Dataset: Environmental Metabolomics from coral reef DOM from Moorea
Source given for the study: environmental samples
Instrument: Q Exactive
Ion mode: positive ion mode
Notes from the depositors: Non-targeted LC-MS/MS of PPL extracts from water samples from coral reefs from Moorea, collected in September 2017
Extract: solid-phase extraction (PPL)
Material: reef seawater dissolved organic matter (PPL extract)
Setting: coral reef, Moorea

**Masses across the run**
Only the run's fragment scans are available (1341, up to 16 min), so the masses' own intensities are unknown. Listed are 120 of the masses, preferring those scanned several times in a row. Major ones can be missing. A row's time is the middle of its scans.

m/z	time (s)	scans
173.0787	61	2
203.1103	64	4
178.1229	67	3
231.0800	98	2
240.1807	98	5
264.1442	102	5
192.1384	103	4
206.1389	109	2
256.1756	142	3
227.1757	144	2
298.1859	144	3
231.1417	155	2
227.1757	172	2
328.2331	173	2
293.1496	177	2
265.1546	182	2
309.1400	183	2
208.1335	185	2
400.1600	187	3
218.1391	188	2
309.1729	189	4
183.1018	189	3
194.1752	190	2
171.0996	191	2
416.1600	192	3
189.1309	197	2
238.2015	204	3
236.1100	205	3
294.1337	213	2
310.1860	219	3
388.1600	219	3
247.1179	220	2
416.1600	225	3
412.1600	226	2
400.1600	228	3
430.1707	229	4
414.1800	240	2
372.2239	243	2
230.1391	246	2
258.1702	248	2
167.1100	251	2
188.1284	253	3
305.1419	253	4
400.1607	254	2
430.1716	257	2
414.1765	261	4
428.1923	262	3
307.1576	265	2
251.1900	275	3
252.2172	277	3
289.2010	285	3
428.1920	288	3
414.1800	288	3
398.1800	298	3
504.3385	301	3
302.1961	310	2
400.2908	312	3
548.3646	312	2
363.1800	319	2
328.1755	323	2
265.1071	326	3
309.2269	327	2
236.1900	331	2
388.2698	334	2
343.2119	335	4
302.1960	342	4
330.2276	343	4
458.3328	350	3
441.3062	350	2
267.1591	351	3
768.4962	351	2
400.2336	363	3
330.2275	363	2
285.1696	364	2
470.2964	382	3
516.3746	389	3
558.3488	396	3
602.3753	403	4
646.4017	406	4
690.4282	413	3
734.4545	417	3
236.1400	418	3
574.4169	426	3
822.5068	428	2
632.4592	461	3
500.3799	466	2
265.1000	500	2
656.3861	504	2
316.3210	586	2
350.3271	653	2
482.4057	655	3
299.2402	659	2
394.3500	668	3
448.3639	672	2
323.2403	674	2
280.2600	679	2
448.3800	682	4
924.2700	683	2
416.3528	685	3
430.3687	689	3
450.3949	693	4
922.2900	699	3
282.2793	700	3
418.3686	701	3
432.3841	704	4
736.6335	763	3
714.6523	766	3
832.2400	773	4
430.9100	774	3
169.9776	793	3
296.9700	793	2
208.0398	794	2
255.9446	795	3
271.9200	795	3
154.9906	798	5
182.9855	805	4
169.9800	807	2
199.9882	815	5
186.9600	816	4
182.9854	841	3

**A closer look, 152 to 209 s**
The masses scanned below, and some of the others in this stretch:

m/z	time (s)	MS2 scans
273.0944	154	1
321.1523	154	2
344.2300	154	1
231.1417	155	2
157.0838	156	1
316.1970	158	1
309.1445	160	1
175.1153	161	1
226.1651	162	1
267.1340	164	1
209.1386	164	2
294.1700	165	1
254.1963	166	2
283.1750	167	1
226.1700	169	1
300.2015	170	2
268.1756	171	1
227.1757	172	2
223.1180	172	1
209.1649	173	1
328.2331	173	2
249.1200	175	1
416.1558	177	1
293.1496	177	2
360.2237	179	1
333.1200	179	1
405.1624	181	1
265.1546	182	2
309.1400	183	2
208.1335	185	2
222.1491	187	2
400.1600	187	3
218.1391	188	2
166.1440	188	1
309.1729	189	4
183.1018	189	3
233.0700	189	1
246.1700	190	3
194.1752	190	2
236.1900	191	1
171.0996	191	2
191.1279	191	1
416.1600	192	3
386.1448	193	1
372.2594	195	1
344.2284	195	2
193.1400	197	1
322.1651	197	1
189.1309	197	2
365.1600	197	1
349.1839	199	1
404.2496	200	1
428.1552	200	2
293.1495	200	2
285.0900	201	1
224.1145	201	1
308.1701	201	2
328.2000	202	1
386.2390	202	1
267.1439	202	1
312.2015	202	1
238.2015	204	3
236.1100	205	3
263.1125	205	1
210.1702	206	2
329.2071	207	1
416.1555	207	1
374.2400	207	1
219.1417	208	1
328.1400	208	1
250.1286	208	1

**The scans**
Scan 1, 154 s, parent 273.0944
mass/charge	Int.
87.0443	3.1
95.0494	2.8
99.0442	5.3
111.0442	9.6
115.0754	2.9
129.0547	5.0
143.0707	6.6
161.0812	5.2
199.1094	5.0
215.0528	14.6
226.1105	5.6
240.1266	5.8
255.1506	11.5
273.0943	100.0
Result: By mass alone: 161.0812 C7H13O4+, 143.0707 C7H11O3+, 129.0547 C6H9O3+, 115.0754 C6H11O2+, 111.0442 C6H7O2+, 99.0442 C5H7O2+, 95.0494 C6H7O+, 87.0443 C4H7O2+.

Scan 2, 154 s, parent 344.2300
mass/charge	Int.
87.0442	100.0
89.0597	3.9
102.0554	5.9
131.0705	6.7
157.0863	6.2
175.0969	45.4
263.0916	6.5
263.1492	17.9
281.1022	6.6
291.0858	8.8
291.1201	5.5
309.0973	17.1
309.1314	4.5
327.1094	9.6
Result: Tentatively heptaethylene glycol, OCCOCCOCCOCCOCCOCCOCCO (C14H30O8, [M+NH4]+). (p = 0.67).
Fragment ions: 263.1492 C12H23O6+; 175.0969 C8H15O4+; 157.0863 C8H13O3+; 131.0705 C6H11O3+; 87.0442 C4H7O2+
Candidates for C14H30O8 [M+NH4]+, with the chance of each: 0.67 heptaethylene glycol, OCCOCCOCCOCCOCCOCCOCCO; 0.33 other

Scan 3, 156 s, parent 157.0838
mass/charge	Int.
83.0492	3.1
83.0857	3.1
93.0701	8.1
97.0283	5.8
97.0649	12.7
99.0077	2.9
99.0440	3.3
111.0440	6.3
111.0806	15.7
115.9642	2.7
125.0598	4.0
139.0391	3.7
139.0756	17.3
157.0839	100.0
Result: Best ion formula, uncertain: C6H14NaO3+. Another ion of the same compound would help confirm this.

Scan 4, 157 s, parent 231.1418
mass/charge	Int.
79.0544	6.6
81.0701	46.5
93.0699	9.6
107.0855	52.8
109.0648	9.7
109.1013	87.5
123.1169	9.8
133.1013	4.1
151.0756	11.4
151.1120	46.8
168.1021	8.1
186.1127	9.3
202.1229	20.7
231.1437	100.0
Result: Candidate ion formulas, none certain: C12H23O2S+ 0.72. If C12H23O2S+: assigned product ions: 151.1120 C10H15O+, 133.1013 C10H13+, 123.1169 C9H15+, 109.1013 C8H13+, 109.0648 C7H9O+, 107.0855 C8H11+, 93.0699 C7H9+, 81.0701 C6H9+, 79.0544 C6H7+.

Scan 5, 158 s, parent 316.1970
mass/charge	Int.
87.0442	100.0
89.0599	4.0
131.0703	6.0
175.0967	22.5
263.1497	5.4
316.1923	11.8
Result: Best ion formula, uncertain: C12H30NO8+. (p = 0.66).
Fragment ions: 263.1497 C12H23O6+ loss of 2 H2O + NH3; 131.0703 C6H11O3+; 87.0442 C4H7O2+

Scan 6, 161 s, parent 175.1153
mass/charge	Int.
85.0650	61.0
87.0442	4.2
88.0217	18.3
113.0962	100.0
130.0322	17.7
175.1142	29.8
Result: Composition C9H19OS+; not identified further. (p = 1.00).
Fragment ions: 175.1142 C9H19OS+ precursor; 113.0962 C7H13O+ loss of C2H6S; 85.0650 C5H9O+ loss of C4H10S
Candidates for C9H19OS [M]+, with the chance of each: 0.12 CCCCC(=O)CC[S+](C)C (in silico); 0.07 CC(C)CC(=O)CC[S+](C)C (in silico); 0.81 other

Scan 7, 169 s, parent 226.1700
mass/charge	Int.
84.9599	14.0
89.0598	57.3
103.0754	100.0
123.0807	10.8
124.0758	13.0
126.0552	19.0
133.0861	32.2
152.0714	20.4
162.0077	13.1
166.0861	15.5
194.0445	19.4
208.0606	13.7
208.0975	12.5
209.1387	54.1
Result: No confident match or formula.

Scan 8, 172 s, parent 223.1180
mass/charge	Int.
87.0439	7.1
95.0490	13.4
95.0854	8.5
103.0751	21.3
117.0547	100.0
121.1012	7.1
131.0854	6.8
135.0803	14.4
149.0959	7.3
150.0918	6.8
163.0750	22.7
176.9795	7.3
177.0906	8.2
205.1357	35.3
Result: C9H19O6+; most likely C9H18O6 as [M+H]+. No structure assigned. (p = 0.96).
Fragment ions: 117.0547 C5H9O3+; 103.0751 C5H11O2+; 95.0854 C7H11+; 95.0490 C6H7O+; 87.0439 C4H7O2+
Candidates for C9H18O6 [M+H]+, with the chance of each: 0.10 2-[2-(2-hydroxyethoxy)ethoxy]ethyl 2-hydroxypropanoate, CC(O)C(=O)OCCOCCOCCO; 0.03 2-[2-(2-hydroxyethoxy)ethoxy]ethyl 2-methoxyacetate, COCC(=O)OCCOCCOCCO; 0.87 other

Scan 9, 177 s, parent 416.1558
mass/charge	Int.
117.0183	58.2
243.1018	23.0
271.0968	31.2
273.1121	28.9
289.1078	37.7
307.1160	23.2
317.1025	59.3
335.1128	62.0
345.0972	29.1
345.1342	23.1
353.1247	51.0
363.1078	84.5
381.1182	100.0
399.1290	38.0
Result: Composition C18H26NO10+; not identified further. (p = 1.00).
Fragment ions: 399.1290 C18H23O10+ loss of NH3; 381.1182 C18H21O9+ loss of H2O + NH3; 363.1078 C18H19O8+ loss of 2 H2O + NH3; 353.1247 C17H21O8+ loss of CH5NO2; 345.0972 C18H17O7+; 335.1128 C17H19O7+; 317.1025 C17H17O6+; 289.1078 C16H17O5+; 273.1121 C16H17O4+; 271.0968 C16H15O4+; 243.1018 C15H15O3+; 117.0183 C4H5O4+

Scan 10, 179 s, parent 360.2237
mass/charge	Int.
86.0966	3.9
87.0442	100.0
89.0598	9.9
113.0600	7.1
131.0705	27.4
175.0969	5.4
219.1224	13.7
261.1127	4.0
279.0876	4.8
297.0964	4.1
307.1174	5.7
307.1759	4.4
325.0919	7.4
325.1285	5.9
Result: Composition C14H34NO9+; not identified further. Another ion of the same compound would help confirm this. (p = 0.92).
Fragment ions: 307.1759 C14H27O7+ loss of 2 H2O + NH3; 175.0969 C8H15O4+; 131.0705 C6H11O3+; 113.0600 C6H9O2+; 89.0598 C4H9O2+; 87.0442 C4H7O2+

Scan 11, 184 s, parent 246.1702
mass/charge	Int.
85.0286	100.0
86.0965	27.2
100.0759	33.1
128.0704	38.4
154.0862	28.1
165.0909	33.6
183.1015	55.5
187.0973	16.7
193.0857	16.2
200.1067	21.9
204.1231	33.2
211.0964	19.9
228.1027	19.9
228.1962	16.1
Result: Composition C12H24NO4+; not identified further. (p = 0.97).
Fragment ions: 204.1231 C9H18NO4+ loss of C3H6; 187.0973 C9H15O4+ loss of C3H9N; 183.1015 C10H15O3+; 165.0909 C10H13O2+; 85.0286 C4H5O2+

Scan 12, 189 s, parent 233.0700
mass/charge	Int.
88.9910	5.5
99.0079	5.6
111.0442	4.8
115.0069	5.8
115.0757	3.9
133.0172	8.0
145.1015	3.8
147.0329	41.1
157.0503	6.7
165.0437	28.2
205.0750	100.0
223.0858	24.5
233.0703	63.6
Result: Reads as calcium adduct ion (CaC8H17O5+). (p = 0.70)

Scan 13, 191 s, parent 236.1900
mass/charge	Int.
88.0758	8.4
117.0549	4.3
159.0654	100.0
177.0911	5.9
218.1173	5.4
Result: Unknown.

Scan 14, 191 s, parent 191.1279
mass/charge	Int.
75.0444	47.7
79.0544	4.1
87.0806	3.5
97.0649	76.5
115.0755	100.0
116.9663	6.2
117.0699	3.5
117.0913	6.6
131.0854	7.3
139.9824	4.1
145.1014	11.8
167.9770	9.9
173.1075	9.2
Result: Composition C9H19O4+; not identified further. (p = 1.00).
Fragment ions: 117.0913 C6H13O2+ loss of C3H6O2; 115.0755 C6H11O2+ loss of C3H8O2; 97.0649 C6H9O+; 79.0544 C6H7+; 75.0444 C3H7O2+

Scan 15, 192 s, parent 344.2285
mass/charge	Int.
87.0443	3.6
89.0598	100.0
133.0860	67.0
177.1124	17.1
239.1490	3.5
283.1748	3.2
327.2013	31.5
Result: Best structure, with high confidence: heptaethylene glycol, OCCOCCOCCOCCOCCOCCOCCO (C14H30O8, [M+NH4]+). (p = 0.96). Class: Organooxygen compounds.
Fragment ions: 327.2013 C14H31O8+ loss of NH3; 177.1124 C8H17O4+ from *CCOCCOCCOCCO; 133.0860 C6H13O3+ from *CCOCCOCCO; 89.0598 C4H9O2+ from *CCOCCO
Candidates for C14H30O8 [M+NH4]+, with the chance of each: 0.96 heptaethylene glycol, OCCOCCOCCOCCOCCOCCOCCO; 0.04 other

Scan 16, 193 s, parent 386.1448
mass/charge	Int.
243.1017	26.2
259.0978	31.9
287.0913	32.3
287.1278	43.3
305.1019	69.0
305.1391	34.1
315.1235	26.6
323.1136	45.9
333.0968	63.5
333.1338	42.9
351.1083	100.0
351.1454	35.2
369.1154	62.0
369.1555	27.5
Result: C17H24NO9+; most likely C17H20O9 as [M+NH4]+. No structure assigned. (p = 0.94).
Fragment ions: 351.1083 C17H19O8+ loss of H2O + NH3; 333.0968 C17H17O7+ loss of 2 H2O + NH3; 323.1136 C16H19O7+ loss of CH5NO2; 305.1019 C16H17O6+; 287.0913 C16H15O5+; 243.1017 C15H15O3+

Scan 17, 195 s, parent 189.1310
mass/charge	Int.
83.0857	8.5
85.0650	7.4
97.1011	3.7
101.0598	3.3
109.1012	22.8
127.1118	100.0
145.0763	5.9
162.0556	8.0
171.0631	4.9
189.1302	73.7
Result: Composition C10H21OS+; not identified further. (p = 0.96).
Fragment ions: 189.1302 C10H21OS+ precursor; 127.1118 C8H15O+ loss of C2H6S; 109.1012 C8H13+; 85.0650 C5H9O+; 83.0857 C6H11+
Candidates for C10H21OS [M]+, with the chance of each: 0.11 CC(=O)CCCCCC[S+](C)C (in silico); 0.89 other

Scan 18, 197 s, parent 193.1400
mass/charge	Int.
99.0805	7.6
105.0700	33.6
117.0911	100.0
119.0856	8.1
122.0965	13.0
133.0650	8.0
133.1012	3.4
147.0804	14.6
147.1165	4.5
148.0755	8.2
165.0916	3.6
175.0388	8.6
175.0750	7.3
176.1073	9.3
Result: No confident match or formula.

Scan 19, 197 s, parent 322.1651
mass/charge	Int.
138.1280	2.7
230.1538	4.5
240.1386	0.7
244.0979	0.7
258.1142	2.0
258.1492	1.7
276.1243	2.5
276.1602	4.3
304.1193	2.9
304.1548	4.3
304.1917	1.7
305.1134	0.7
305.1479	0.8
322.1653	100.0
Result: C17H24NO5+; most likely C17H23NO5 as [M+H]+. No structure assigned. (p = 0.88).
Fragment ions: 322.1653 C17H24NO5+ precursor; 304.1548 C17H22NO4+ loss of H2O; 276.1602 C16H22NO3+ loss of CH2O2; 276.1243 C15H18NO4+ loss of C2H6O; 258.1492 C16H20NO2+ loss of CH2O2 + H2O; 244.0979 C14H14NO3+; 240.1386 C16H18NO+; 230.1538 C15H20NO+ loss of C2H4O4; 138.1280 C9H16N+

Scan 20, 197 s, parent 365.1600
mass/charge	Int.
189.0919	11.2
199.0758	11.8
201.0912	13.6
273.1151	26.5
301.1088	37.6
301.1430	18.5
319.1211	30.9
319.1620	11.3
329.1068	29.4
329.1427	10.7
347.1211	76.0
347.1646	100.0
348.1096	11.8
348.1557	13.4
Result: Mass differences fit CH2O2 + H2O to 301.1430.

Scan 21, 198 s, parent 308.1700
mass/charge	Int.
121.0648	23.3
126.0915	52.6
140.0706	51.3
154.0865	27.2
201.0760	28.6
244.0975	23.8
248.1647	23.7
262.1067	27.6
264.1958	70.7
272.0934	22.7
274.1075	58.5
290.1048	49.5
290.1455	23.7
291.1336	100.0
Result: By mass alone: 154.0865 C8H12NO2+, 126.0915 C7H12NO+.

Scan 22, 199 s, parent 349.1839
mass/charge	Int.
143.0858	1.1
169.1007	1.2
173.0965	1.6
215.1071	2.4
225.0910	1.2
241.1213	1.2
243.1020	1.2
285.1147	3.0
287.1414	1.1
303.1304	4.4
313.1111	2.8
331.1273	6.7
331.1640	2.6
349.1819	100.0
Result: Comes out with scan 15, and the two masses fit one molecule, C14H30O8, as [M+NH4]+ there and [M+Na]+ here. That would make the ion C14H30NaO8+.

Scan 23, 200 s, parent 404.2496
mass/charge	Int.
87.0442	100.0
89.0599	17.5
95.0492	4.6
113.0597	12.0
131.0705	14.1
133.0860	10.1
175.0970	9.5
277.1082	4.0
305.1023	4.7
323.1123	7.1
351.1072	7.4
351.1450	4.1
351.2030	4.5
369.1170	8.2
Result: Best ion formula, uncertain: C16H38NO10+. Another ion of the same compound would help confirm this. (p = 0.61).
Fragment ions: 351.2030 C16H31O8+ loss of 2 H2O + NH3; 175.0970 C8H15O4+; 133.0860 C6H13O3+; 131.0705 C6H11O3+; 113.0597 C6H9O2+; 95.0492 C6H7O+; 89.0599 C4H9O2+; 87.0442 C4H7O2+

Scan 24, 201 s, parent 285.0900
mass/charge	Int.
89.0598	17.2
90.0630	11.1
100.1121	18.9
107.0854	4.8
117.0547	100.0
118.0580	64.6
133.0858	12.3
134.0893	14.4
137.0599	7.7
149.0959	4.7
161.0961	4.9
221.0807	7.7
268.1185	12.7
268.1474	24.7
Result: By mass alone: 133.0858 C6H13O3+, 117.0547 C5H9O3+, 100.1121 C6H14N+, 89.0598 C4H9O2+. Possible markers: 89.0598 (polyethylene glycol unit).

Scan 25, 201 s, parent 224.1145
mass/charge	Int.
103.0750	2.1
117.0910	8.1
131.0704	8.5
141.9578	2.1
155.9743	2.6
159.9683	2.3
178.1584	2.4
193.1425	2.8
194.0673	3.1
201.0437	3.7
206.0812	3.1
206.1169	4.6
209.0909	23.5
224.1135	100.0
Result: Best ion formula, uncertain: C9H14N5O2+. This scan alone may not settle the call.

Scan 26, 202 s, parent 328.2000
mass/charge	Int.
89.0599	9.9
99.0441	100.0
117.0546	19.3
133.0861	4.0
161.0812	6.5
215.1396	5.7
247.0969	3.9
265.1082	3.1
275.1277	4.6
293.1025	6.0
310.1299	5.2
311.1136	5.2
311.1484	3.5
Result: By mass alone: 117.0546 C5H9O3+, 99.0441 C5H7O2+, 89.0599 C4H9O2+.

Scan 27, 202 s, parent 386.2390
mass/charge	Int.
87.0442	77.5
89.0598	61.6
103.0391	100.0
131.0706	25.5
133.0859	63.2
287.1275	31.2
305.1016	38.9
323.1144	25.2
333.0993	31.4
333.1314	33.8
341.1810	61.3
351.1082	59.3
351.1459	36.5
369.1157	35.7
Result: Composition C16H36NO9+; not identified further. This scan alone may not settle the call. Much of the strong signal is not assigned to this ion.

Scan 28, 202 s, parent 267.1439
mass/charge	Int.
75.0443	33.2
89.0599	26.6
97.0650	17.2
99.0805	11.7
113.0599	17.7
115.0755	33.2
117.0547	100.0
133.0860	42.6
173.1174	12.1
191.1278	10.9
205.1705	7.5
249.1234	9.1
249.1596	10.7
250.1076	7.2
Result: C11H23O7+; most likely C11H22O7 as [M+H]+. No structure assigned. (p = 0.85).
Fragment ions: 191.1278 C9H19O4+ loss of C2H4O3; 173.1174 C9H17O3+ loss of C2H6O4; 133.0860 C6H13O3+; 117.0547 C5H9O3+; 115.0755 C6H11O2+; 113.0599 C6H9O2+; 99.0805 C6H11O+; 97.0650 C6H9O+; 89.0599 C4H9O2+; 75.0443 C3H7O2+

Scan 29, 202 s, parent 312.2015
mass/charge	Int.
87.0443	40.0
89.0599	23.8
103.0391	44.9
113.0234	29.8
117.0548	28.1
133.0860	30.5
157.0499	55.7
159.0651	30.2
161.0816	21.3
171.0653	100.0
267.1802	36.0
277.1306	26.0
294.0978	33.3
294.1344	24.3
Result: C13H30NO7+; most likely C13H26O7 as [M+NH4]+. No structure assigned. This scan alone may not settle the call. (p = 0.89).
Fragment ions: 267.1802 C12H27O6+ loss of CH3NO; 171.0653 C8H11O4+; 161.0816 C7H13O4+; 159.0651 C7H11O4+; 157.0499 C7H9O4+; 133.0860 C6H13O3+; 117.0548 C5H9O3+; 113.0234 C5H5O3+; 103.0391 C4H7O3+; 89.0599 C4H9O2+; 87.0443 C4H7O2+

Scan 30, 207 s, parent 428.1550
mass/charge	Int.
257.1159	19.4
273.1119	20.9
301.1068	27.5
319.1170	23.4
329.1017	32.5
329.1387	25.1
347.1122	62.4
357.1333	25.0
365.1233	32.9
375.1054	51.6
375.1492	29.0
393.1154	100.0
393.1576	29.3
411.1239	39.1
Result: C19H26NO10+; most likely C19H22O10 as [M+NH4]+. No structure assigned.

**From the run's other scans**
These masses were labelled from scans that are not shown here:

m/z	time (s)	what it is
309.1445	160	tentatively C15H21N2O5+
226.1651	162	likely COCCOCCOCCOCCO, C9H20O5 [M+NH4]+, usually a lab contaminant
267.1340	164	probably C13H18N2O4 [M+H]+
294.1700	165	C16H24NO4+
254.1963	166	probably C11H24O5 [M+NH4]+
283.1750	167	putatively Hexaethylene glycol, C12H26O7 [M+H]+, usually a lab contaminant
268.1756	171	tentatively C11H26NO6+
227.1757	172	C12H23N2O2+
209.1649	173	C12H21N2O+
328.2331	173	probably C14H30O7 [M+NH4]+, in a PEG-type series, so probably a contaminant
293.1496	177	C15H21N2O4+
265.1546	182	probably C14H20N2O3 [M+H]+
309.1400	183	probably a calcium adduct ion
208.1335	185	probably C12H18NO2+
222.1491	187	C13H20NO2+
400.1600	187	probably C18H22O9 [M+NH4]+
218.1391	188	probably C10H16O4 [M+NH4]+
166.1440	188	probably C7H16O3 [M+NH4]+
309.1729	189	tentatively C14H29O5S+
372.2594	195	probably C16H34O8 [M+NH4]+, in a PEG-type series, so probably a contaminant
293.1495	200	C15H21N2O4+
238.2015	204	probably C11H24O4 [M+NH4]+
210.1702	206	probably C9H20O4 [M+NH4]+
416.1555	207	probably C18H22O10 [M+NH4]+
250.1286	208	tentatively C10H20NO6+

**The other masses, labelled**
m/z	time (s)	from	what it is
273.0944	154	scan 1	not assigned
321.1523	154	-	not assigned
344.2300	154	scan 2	tentatively heptaethylene glycol, C14H30O8 [M+NH4]+, usually a lab contaminant
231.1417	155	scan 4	not assigned
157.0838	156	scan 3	tentatively C6H14NaO3+
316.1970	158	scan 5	tentatively C12H30NO8+, in a PEG-type series, so probably a contaminant
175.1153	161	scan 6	C9H19OS+
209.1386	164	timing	probably [M+H]+ of the molecule that gives 226.1651 (likely COCCOCCOCCOCCO), usually a lab contaminant
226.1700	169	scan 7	not assigned
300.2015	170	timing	probably [M+NH4]+ of the molecule that gives 283.1750 (putatively Hexaethylene glycol), usually a lab contaminant
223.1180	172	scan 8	probably C9H18O6 [M+H]+
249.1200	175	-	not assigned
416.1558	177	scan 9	C18H26NO10+
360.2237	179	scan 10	probably C14H34NO9+, in a PEG-type series, so probably a contaminant
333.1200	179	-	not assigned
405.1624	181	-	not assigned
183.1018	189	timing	probably [M+H-H2O]+ of the molecule that gives 218.1391 (C10H16O4)
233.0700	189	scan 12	probably a calcium adduct ion
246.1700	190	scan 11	C12H24NO4+
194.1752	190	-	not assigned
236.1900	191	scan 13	not assigned
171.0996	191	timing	probably [M+Na]+ of the molecule that gives 166.1440 (C7H16O3)
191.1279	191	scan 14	C9H19O4+
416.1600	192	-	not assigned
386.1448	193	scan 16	probably C17H20O9 [M+NH4]+
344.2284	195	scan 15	heptaethylene glycol, C14H30O8 [M+NH4]+, usually a lab contaminant
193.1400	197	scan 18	not assigned
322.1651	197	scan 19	probably C17H23NO5 [M+H]+
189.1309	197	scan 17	C10H21OS+
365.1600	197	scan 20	not assigned
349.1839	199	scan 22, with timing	probably [M+Na]+ of the molecule that gives 344.2284 (heptaethylene glycol), usually a lab contaminant
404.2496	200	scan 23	tentatively C16H38NO10+, in a PEG-type series, so probably a contaminant
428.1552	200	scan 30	probably C19H22O10 [M+NH4]+
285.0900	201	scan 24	not assigned
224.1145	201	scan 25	tentatively C9H14N5O2+
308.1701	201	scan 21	not assigned
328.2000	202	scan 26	not assigned
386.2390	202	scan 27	probably C16H36NO9+ (the spectrum may be mixed)
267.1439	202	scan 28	probably C11H22O7 [M+H]+
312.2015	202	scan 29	probably C13H26O7 [M+NH4]+
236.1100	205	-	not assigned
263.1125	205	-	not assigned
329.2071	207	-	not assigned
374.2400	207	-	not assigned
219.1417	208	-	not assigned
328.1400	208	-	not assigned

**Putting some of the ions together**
- At 162 s, 2 masses probably come from one molecule, likely COCCOCCOCCOCCO (C9H20O5), usually a lab contaminant: 226.1651 [M+NH4]+ and 209.1386 [M+H]+.
- At 167 s, 2 masses probably come from one molecule, putatively Hexaethylene glycol (C12H26O7), usually a lab contaminant: 283.1750 [M+H]+ and 300.2015 [M+NH4]+.
- At 188 s, 2 masses probably come from one molecule, C10H16O4: 218.1391 [M+NH4]+ and 183.1018 [M+H-H2O]+.
- At 188 s, 2 masses probably come from one molecule, C7H16O3: 166.1440 [M+NH4]+ and 171.0996 [M+Na]+.
- At 195 s, 2 masses probably come from one molecule, heptaethylene glycol (C14H30O8), usually a lab contaminant: 344.2284 [M+NH4]+ and 349.1839 [M+Na]+.